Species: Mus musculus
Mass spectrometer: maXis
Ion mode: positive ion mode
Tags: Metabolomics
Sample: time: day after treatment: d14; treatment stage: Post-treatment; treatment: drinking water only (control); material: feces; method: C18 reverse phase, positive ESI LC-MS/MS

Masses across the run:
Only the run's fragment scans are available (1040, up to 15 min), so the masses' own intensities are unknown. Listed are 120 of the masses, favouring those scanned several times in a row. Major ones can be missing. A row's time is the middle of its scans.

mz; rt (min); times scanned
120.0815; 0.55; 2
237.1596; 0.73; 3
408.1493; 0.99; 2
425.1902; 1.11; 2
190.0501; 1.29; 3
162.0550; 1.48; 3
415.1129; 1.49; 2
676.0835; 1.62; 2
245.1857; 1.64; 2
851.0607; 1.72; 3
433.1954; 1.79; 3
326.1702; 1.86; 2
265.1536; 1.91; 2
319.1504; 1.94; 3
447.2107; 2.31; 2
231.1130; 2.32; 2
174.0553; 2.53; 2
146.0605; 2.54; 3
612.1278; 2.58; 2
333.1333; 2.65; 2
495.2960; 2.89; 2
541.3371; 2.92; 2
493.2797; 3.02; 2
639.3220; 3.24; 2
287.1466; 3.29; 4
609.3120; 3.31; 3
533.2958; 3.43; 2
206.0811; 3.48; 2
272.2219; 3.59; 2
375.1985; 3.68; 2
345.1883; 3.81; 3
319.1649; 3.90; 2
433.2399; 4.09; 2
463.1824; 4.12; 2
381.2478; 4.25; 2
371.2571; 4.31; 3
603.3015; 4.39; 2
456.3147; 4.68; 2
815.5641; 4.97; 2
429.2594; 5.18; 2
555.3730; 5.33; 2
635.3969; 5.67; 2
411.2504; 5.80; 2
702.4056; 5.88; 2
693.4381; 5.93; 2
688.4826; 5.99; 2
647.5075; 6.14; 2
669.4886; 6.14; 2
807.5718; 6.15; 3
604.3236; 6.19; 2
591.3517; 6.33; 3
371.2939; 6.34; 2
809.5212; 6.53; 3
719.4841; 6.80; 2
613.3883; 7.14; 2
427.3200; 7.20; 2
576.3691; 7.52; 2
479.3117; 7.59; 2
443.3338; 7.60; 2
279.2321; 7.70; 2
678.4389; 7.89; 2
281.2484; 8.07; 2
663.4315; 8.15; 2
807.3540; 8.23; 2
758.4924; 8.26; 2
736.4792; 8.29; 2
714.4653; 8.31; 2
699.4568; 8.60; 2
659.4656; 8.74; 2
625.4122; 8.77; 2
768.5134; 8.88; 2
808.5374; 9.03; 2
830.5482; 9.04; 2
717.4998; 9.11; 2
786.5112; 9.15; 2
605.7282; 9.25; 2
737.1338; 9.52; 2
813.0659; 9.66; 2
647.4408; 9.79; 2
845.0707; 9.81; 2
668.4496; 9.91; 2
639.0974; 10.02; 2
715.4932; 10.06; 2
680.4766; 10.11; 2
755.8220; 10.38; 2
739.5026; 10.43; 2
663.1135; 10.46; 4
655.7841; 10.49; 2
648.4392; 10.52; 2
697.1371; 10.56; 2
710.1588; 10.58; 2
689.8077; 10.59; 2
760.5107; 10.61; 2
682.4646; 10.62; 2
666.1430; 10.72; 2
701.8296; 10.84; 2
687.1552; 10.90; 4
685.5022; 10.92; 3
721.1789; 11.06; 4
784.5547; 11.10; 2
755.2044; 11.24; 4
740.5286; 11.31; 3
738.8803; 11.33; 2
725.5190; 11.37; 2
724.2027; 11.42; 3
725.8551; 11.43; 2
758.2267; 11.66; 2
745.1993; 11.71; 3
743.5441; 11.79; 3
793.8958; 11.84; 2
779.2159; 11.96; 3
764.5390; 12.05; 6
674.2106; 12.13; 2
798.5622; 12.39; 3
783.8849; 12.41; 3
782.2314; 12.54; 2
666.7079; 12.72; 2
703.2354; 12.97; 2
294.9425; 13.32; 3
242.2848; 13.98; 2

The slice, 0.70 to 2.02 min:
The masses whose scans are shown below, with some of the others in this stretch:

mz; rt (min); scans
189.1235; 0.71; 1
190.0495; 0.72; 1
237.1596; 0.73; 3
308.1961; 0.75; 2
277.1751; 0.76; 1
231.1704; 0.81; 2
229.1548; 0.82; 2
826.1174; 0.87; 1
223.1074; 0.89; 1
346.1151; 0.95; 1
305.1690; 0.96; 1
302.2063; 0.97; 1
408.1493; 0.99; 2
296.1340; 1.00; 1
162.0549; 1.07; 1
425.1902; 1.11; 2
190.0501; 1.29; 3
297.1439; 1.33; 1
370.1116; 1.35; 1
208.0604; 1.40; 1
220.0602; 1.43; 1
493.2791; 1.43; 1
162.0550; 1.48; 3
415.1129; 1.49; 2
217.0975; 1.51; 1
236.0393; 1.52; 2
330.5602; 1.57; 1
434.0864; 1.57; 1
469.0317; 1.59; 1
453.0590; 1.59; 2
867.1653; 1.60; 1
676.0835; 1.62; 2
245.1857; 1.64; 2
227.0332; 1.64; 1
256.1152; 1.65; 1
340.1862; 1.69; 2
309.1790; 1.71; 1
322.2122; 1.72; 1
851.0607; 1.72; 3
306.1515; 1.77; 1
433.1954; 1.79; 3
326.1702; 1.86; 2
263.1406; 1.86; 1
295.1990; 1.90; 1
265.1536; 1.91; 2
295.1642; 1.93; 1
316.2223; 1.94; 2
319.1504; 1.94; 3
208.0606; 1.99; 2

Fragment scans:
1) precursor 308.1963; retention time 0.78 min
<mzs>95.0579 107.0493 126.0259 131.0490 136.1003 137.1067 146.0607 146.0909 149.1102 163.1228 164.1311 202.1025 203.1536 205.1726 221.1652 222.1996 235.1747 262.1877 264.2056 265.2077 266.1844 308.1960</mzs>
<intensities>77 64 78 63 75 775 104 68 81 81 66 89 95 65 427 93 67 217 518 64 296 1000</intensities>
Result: Ion C16H26N3O3+, likely [M+H]+ of C16H25N3O3; structure open. This scan alone may not settle the call. Confidence 0.71.
Peak assignments:
308.1960 C16H26N3O3+ precursor
266.1844 C14H24N3O2+
264.2056 C15H26N3O+
221.1652 C13H21N2O+
203.1536 C13H19N2+
163.1228 C10H15N2+
146.0607 C9H8NO+
137.1067 C8H13N2+
131.0490 C9H7O+
107.0493 C7H7O+

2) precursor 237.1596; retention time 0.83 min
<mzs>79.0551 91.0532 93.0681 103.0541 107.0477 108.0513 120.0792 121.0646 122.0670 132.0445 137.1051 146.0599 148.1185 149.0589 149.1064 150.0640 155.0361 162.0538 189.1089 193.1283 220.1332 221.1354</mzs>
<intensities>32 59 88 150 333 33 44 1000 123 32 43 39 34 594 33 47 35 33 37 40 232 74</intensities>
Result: Ion C13H21N2O2+, likely [M+H]+ of C13H20N2O2; structure open. This scan alone may not settle the call. Confidence 0.70.
Peak assignments:
220.1332 C13H18NO2+
149.0589 C9H9O2+
121.0646 C8H9O+
103.0541 C8H7+
91.0532 C7H7+

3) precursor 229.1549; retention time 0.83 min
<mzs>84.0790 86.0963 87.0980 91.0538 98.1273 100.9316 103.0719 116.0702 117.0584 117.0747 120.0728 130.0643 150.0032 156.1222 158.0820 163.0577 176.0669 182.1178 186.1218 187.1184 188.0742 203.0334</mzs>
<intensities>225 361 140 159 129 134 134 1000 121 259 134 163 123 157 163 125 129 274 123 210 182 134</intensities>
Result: Ion formula probably C11H21N2O3+. This scan alone may not settle the call. Some main peaks are unassigned, so the spectrum may be mixed.

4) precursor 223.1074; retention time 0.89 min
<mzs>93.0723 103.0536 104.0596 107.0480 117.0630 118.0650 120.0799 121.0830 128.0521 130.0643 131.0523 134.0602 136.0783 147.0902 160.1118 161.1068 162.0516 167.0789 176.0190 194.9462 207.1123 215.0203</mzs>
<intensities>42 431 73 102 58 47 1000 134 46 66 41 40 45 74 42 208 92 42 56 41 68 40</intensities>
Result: Ion C11H15N2O3+, likely [M+H]+ of C11H14N2O3; structure open. Confidence 0.91.
Peak assignments:
161.1068 C10H13N2+
134.0602 C8H8NO+
130.0643 C9H8N+
120.0799 C8H10N+
118.0650 C8H8N+
107.0480 C7H7O+
103.0536 C8H7+

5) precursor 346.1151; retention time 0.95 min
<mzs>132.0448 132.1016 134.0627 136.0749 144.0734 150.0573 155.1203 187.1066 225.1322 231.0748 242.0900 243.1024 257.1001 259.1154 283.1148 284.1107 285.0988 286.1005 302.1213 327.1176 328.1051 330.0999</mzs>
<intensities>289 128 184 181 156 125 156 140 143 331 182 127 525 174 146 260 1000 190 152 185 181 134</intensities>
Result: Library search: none. No formula scored well. Neutral losses: H2O to 328.1051.

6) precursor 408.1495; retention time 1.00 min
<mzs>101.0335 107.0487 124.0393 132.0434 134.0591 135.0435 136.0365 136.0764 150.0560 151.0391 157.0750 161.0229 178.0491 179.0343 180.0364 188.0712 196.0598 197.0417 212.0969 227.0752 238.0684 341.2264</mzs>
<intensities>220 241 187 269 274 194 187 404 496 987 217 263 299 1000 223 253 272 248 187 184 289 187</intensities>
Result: Ion formula probably C16H26NO11+. Confidence 0.52.
Peak assignments:
227.0752 C7H15O8+
196.0598 C9H10NO4+
188.0712 C11H10NO2+
179.0343 C9H7O4+
178.0491 C9H8NO3+
161.0229 C9H5O3+
151.0391 C8H7O3+
150.0560 C8H8NO2+
135.0435 C8H7O2+
107.0487 C7H7O+

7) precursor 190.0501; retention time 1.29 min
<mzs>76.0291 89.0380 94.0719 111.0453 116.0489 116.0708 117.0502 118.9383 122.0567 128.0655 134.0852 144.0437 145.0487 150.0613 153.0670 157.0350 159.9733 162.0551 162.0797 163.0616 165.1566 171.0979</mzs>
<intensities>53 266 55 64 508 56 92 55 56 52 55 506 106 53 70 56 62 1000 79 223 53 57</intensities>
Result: [M+H]+ of C10H7NO3, probably Kynurenic acid, O=C(O)c1cc(=O)c2ccccc2[nH]1. This scan alone may not settle the call. Confidence 0.72.
Peak assignments:
162.0551 C9H8NO2+
144.0437 C9H6NO+
116.0489 C8H6N+
89.0380 C7H5+
Candidates for C10H7NO3 [M+H]+, with the chance of each:
Kynurenic acid, O=C(O)c1cc(=O)c2ccccc2[nH]1: 0.72
8-hydroxy-2-quinolinecarboxylic acid, O=C(O)c1ccc2cccc(O)c2n1: 0.05
not listed: 0.23

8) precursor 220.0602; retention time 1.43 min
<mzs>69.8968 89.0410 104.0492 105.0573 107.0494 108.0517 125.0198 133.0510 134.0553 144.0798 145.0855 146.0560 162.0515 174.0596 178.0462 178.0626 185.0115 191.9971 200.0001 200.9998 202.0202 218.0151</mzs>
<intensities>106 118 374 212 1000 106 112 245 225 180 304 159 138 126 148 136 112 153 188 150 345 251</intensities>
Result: Ion C11H10NO4+, likely [M+H]+ of C11H9NO4; structure open.

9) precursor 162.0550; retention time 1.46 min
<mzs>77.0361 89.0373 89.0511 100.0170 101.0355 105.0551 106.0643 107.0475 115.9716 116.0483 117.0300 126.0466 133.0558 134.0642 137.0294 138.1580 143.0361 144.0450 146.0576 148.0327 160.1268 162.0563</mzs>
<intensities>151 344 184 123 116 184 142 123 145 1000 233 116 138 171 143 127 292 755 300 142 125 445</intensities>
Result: Ion C9H8NO2+, likely [M+H]+ of C9H7NO2; structure open.

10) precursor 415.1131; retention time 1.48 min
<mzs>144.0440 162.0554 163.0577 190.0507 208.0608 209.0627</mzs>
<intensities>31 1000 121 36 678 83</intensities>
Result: Composition C20H19N2O8+; not identified further. Confidence 0.98.
Peak assignments:
208.0608 C10H10NO4+
162.0554 C9H8NO2+

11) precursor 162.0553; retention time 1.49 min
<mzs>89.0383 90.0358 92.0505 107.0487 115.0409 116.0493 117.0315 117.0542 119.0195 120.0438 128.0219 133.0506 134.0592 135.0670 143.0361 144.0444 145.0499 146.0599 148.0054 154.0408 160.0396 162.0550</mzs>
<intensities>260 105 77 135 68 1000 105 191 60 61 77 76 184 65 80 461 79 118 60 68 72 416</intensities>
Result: Composition C9H8NO2+; not identified further. Confidence 1.00. Likely class: Quinolines and derivatives.
Peak assignments:
162.0550 C9H8NO2+ precursor
144.0444 C9H6NO+
134.0592 C8H8NO+
120.0438 C7H6NO+
116.0493 C8H6N+
107.0487 C7H7O+
92.0505 C6H6N+
89.0383 C7H5+

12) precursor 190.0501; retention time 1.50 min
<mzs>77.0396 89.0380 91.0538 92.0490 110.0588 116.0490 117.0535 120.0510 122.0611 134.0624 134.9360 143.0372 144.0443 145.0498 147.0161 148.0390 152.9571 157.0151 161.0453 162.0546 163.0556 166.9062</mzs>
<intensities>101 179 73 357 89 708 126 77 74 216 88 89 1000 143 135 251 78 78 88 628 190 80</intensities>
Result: Composition C10H8NO3+; not identified further. Confidence 1.00.
Peak assignments:
162.0546 C9H8NO2+
148.0390 C8H6NO2+
144.0443 C9H6NO+
116.0490 C8H6N+
92.0490 C6H6N+
91.0538 C7H7+
89.0380 C7H5+
77.0396 C6H5+

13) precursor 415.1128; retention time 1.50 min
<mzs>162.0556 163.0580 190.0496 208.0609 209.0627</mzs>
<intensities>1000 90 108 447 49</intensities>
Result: Composition C20H19N2O8+; not identified further. Confidence 0.98.
Peak assignments:
208.0609 C10H10NO4+
190.0496 C10H8NO3+
162.0556 C9H8NO2+
Candidates for C10H9NO4 [2M+H]+, with the chance of each:
2-(6-hydroxy-2-oxo-1,3-dihydroindol-3-yl)acetic acid, O=C(O)CC1C(=O)Nc2cc(O)ccc21: 0.29
2-(5-hydroxy-2-oxo-1,3-dihydroindol-3-yl)acetic acid, O=C(O)CC1C(=O)Nc2ccc(O)cc21 (in silico): 0.07
2-(7-hydroxy-2-oxo-1,3-dihydroindol-3-yl)acetic acid, O=C(O)CC1C(=O)Nc2c(O)cccc21: 0.03
8-hydroxy-2-oxo-3,4-dihydro-1H-quinoline-4-carboxylic acid, O=C1CC(C(=O)O)c2cccc(O)c2N1: 0.03
not listed: 0.58

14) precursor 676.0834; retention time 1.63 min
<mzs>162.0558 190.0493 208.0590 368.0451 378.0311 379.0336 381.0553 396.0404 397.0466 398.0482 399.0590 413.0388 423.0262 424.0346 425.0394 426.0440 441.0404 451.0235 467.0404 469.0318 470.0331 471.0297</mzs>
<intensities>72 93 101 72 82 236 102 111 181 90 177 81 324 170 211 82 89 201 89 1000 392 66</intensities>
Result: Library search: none. Candidate ion formulas, none certain: C21H26NO24+ 0.09.

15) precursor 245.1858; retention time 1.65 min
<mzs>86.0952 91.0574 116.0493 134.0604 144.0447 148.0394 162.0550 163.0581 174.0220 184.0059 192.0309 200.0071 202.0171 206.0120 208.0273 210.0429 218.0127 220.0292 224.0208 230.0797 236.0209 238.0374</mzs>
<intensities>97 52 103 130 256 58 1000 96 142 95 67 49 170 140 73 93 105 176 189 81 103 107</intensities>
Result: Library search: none. No formula scored well. Small ions: 86.0952 C5H12N+.

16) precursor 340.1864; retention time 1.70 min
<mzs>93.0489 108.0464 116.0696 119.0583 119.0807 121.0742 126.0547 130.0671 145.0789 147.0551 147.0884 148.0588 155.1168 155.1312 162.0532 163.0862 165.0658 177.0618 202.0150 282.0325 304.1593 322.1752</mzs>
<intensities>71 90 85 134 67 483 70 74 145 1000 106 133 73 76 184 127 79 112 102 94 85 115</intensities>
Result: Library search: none. Candidate ion formulas, none certain: C16H26N3O5+ 0.66. Top candidate: [M+H]+ of C16H25N3O5. Assuming C16H26N3O5+: assigned ions: 322.1752 C16H24N3O4+, 165.0658 C8H9N2O2+, 163.0862 C9H11N2O+, 155.1168 C8H15N2O+, 147.0551 C8H7N2O+, 126.0547 C6H8NO2+, 119.0807 C4H11N2O2+, 116.0696 C5H10NO2+. Neutral losses: H2O to 322.1752.

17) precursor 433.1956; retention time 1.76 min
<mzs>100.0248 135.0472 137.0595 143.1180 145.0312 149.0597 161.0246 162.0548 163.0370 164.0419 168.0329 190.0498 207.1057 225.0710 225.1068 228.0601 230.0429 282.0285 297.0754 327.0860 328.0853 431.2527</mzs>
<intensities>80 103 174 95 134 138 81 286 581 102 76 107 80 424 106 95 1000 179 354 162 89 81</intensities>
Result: Ion formula probably C22H29N2O7+. This scan alone may not settle the call. Confidence 0.78.
Peak assignments:
230.0429 C9H10O7+•
225.1068 C7H17N2O6+
190.0498 C10H8NO3+
162.0548 C9H8NO2+
149.0597 C9H9O2+
143.1180 C7H15N2O+
137.0595 C8H9O2+

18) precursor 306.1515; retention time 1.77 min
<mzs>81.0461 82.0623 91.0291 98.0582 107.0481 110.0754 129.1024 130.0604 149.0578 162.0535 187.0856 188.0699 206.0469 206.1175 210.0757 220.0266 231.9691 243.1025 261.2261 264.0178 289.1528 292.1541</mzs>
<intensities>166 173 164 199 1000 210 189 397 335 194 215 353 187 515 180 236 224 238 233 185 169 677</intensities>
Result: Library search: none. No formula scored well.

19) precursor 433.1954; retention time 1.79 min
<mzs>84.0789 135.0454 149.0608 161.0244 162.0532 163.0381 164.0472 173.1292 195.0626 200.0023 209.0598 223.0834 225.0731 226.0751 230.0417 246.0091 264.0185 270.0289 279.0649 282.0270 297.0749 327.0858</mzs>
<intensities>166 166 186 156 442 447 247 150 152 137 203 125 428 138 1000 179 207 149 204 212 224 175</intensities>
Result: Ion formula probably C22H29N2O7+. This scan alone may not settle the call. Confidence 0.78.
Peak assignments:
230.0417 C9H10O7+•
225.0731 C6H13N2O7+
223.0834 C11H13NO4+•
209.0598 C14H9O2+
173.1292 C8H17N2O2+
164.0472 C9H8O3+•
163.0381 C9H7O3+

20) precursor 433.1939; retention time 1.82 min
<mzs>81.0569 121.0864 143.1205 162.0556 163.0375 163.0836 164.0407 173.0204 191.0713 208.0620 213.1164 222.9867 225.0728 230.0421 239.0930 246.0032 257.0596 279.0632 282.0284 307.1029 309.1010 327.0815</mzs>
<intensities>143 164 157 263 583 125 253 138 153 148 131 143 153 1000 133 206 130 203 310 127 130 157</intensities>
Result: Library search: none. No formula scored well. Small ions: 121.0864 C5H13O3+.

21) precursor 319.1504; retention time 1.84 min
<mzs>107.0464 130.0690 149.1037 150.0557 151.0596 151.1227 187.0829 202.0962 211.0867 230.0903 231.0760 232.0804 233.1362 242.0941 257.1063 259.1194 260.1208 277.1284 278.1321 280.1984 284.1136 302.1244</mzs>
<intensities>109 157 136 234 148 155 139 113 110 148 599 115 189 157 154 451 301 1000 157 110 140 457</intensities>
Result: Ion formula probably C14H19N6O3+. This scan alone may not settle the call. Confidence 0.69.
Peak assignments:
302.1244 C14H16N5O3+
284.1136 C14H14N5O2+
277.1284 C13H17N4O3+
259.1194 C13H15N4O2+
231.0760 C12H11N2O3+
230.0903 C10H10N6O+•
187.0829 C6H11N4O3+
151.1227 C9H15N2+
150.0557 C8H8NO2+
149.1037 C4H13N4O2+

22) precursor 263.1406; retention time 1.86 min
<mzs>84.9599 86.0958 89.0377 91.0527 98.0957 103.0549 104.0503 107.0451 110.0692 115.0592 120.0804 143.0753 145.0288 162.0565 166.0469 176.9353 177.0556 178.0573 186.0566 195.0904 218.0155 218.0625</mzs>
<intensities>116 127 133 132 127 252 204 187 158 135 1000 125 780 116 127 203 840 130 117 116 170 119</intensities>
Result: Ion formula probably C14H19N2O3+. This scan alone may not settle the call. Confidence 0.52.
Peak assignments:
195.0904 C13H11N2+
177.0556 C10H9O3+
145.0288 C9H5O2+
120.0804 C8H10N+
107.0451 C2H7N2O3+
104.0503 C7H6N+
103.0549 C8H7+
98.0957 C6H12N+
89.0377 C7H5+
86.0958 C5H12N+

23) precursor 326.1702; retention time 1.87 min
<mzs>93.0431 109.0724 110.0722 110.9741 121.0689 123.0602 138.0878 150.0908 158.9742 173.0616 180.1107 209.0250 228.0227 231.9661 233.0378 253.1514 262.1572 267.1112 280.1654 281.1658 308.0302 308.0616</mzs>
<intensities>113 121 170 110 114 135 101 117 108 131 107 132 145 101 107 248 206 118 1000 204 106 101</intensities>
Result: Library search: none. No formula scored well. Neutral losses: CH2O2 to 280.1654.

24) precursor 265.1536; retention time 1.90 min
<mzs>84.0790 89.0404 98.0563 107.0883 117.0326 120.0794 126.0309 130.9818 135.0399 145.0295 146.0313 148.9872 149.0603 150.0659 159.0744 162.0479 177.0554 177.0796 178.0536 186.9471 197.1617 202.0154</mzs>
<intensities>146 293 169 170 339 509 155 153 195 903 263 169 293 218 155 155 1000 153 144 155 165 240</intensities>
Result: Ion C14H21N2O3+, likely [M+H]+ of C14H20N2O3; structure open.

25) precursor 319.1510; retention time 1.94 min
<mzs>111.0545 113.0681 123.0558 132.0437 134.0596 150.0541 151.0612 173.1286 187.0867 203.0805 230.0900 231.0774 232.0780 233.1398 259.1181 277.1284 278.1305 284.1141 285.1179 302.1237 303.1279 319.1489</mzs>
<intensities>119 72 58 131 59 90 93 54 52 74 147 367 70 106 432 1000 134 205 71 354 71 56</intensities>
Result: Ion C14H19N6O3+, likely [M+H]+ of C14H18N6O3; structure open. This scan alone may not settle the call. Confidence 0.72.
Peak assignments:
319.1489 C14H19N6O3+ precursor
302.1237 C14H16N5O3+
284.1141 C14H14N5O2+
277.1284 C13H17N4O3+
259.1181 C13H15N4O2+
233.1398 C12H17N4O+
231.0774 C12H11N2O3+
230.0900 C10H10N6O+•
203.0805 C11H11N2O2+
187.0867 C11H11N2O+
151.0612 C6H7N4O+
150.0541 C8H8NO2+
134.0596 C8H8NO+
132.0437 C8H6NO+
123.0558 C6H7N2O+
111.0545 C5H7N2O+

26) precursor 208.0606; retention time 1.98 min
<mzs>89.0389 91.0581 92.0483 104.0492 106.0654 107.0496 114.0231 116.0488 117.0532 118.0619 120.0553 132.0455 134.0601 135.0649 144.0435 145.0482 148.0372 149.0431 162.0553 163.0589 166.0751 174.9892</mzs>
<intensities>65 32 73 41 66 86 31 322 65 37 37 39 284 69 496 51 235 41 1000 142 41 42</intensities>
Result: Ion C10H10NO4+, likely [M+H]+ of C10H9NO4; structure open. Confidence 0.97. Likely class: Indoles and derivatives.
Peak assignments:
162.0553 C9H8NO2+
144.0435 C9H6NO+
134.0601 C8H8NO+
116.0488 C8H6N+
107.0496 C7H7O+
106.0654 C7H8N+
104.0492 C7H6N+
92.0483 C6H6N+
89.0389 C7H5+
Candidates for C10H9NO4 [M+H]+, with the chance of each:
2-(7-hydroxy-2-oxo-1,3-dihydroindol-3-yl)acetic acid, O=C(O)CC1C(=O)Nc2c(O)cccc21: 0.14
2-(6-hydroxy-2-oxo-1,3-dihydroindol-3-yl)acetic acid, O=C(O)CC1C(=O)Nc2cc(O)ccc21: 0.05
2-(5-hydroxy-2-oxo-1,3-dihydroindol-3-yl)acetic acid, O=C(O)CC1C(=O)Nc2ccc(O)cc21 (in silico): 0.03
not listed: 0.78

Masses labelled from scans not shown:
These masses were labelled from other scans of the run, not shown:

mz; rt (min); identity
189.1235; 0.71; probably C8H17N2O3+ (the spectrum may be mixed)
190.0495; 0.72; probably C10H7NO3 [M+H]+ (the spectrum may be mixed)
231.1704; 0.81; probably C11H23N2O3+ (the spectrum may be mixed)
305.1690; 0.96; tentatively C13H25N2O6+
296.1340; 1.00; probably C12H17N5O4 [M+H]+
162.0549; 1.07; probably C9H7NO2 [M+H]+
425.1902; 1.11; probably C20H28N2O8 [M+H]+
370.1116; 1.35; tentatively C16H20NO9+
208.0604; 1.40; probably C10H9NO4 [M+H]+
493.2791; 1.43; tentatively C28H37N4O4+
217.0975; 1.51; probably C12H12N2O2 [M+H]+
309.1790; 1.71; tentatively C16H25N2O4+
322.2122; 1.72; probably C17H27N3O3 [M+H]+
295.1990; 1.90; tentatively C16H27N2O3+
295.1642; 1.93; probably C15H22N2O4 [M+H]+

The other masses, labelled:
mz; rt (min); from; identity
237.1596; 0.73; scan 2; probably C13H20N2O2 [M+H]+
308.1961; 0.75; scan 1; probably C16H25N3O3 [M+H]+
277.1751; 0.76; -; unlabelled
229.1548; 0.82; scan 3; tentatively C11H21N2O3+ (the spectrum may be mixed)
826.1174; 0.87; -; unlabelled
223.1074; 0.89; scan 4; probably C11H14N2O3 [M+H]+
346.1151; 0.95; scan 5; unlabelled
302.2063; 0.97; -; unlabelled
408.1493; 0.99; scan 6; tentatively C16H26NO11+
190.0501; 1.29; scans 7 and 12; likely Kynurenic acid, C10H7NO3 [M+H]+
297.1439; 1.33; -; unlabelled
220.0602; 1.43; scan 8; probably C11H9NO4 [M+H]+
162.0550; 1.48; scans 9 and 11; probably C9H7NO2 [M+H]+
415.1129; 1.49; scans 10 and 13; C20H19N2O8+
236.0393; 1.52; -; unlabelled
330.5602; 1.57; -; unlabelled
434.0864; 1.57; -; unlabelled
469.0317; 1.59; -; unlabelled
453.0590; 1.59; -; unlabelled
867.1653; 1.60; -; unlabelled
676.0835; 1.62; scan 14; unlabelled
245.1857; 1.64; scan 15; unlabelled
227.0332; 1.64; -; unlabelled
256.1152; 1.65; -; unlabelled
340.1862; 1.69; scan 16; unlabelled
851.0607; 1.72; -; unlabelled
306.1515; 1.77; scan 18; unlabelled
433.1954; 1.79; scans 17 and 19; tentatively C22H29N2O7+
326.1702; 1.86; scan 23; unlabelled
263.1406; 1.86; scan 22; tentatively C14H19N2O3+
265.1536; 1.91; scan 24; probably C14H20N2O3 [M+H]+
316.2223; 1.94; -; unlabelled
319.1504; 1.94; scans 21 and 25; probably C14H18N6O3 [M+H]+
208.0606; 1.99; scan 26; probably C10H9NO4 [M+H]+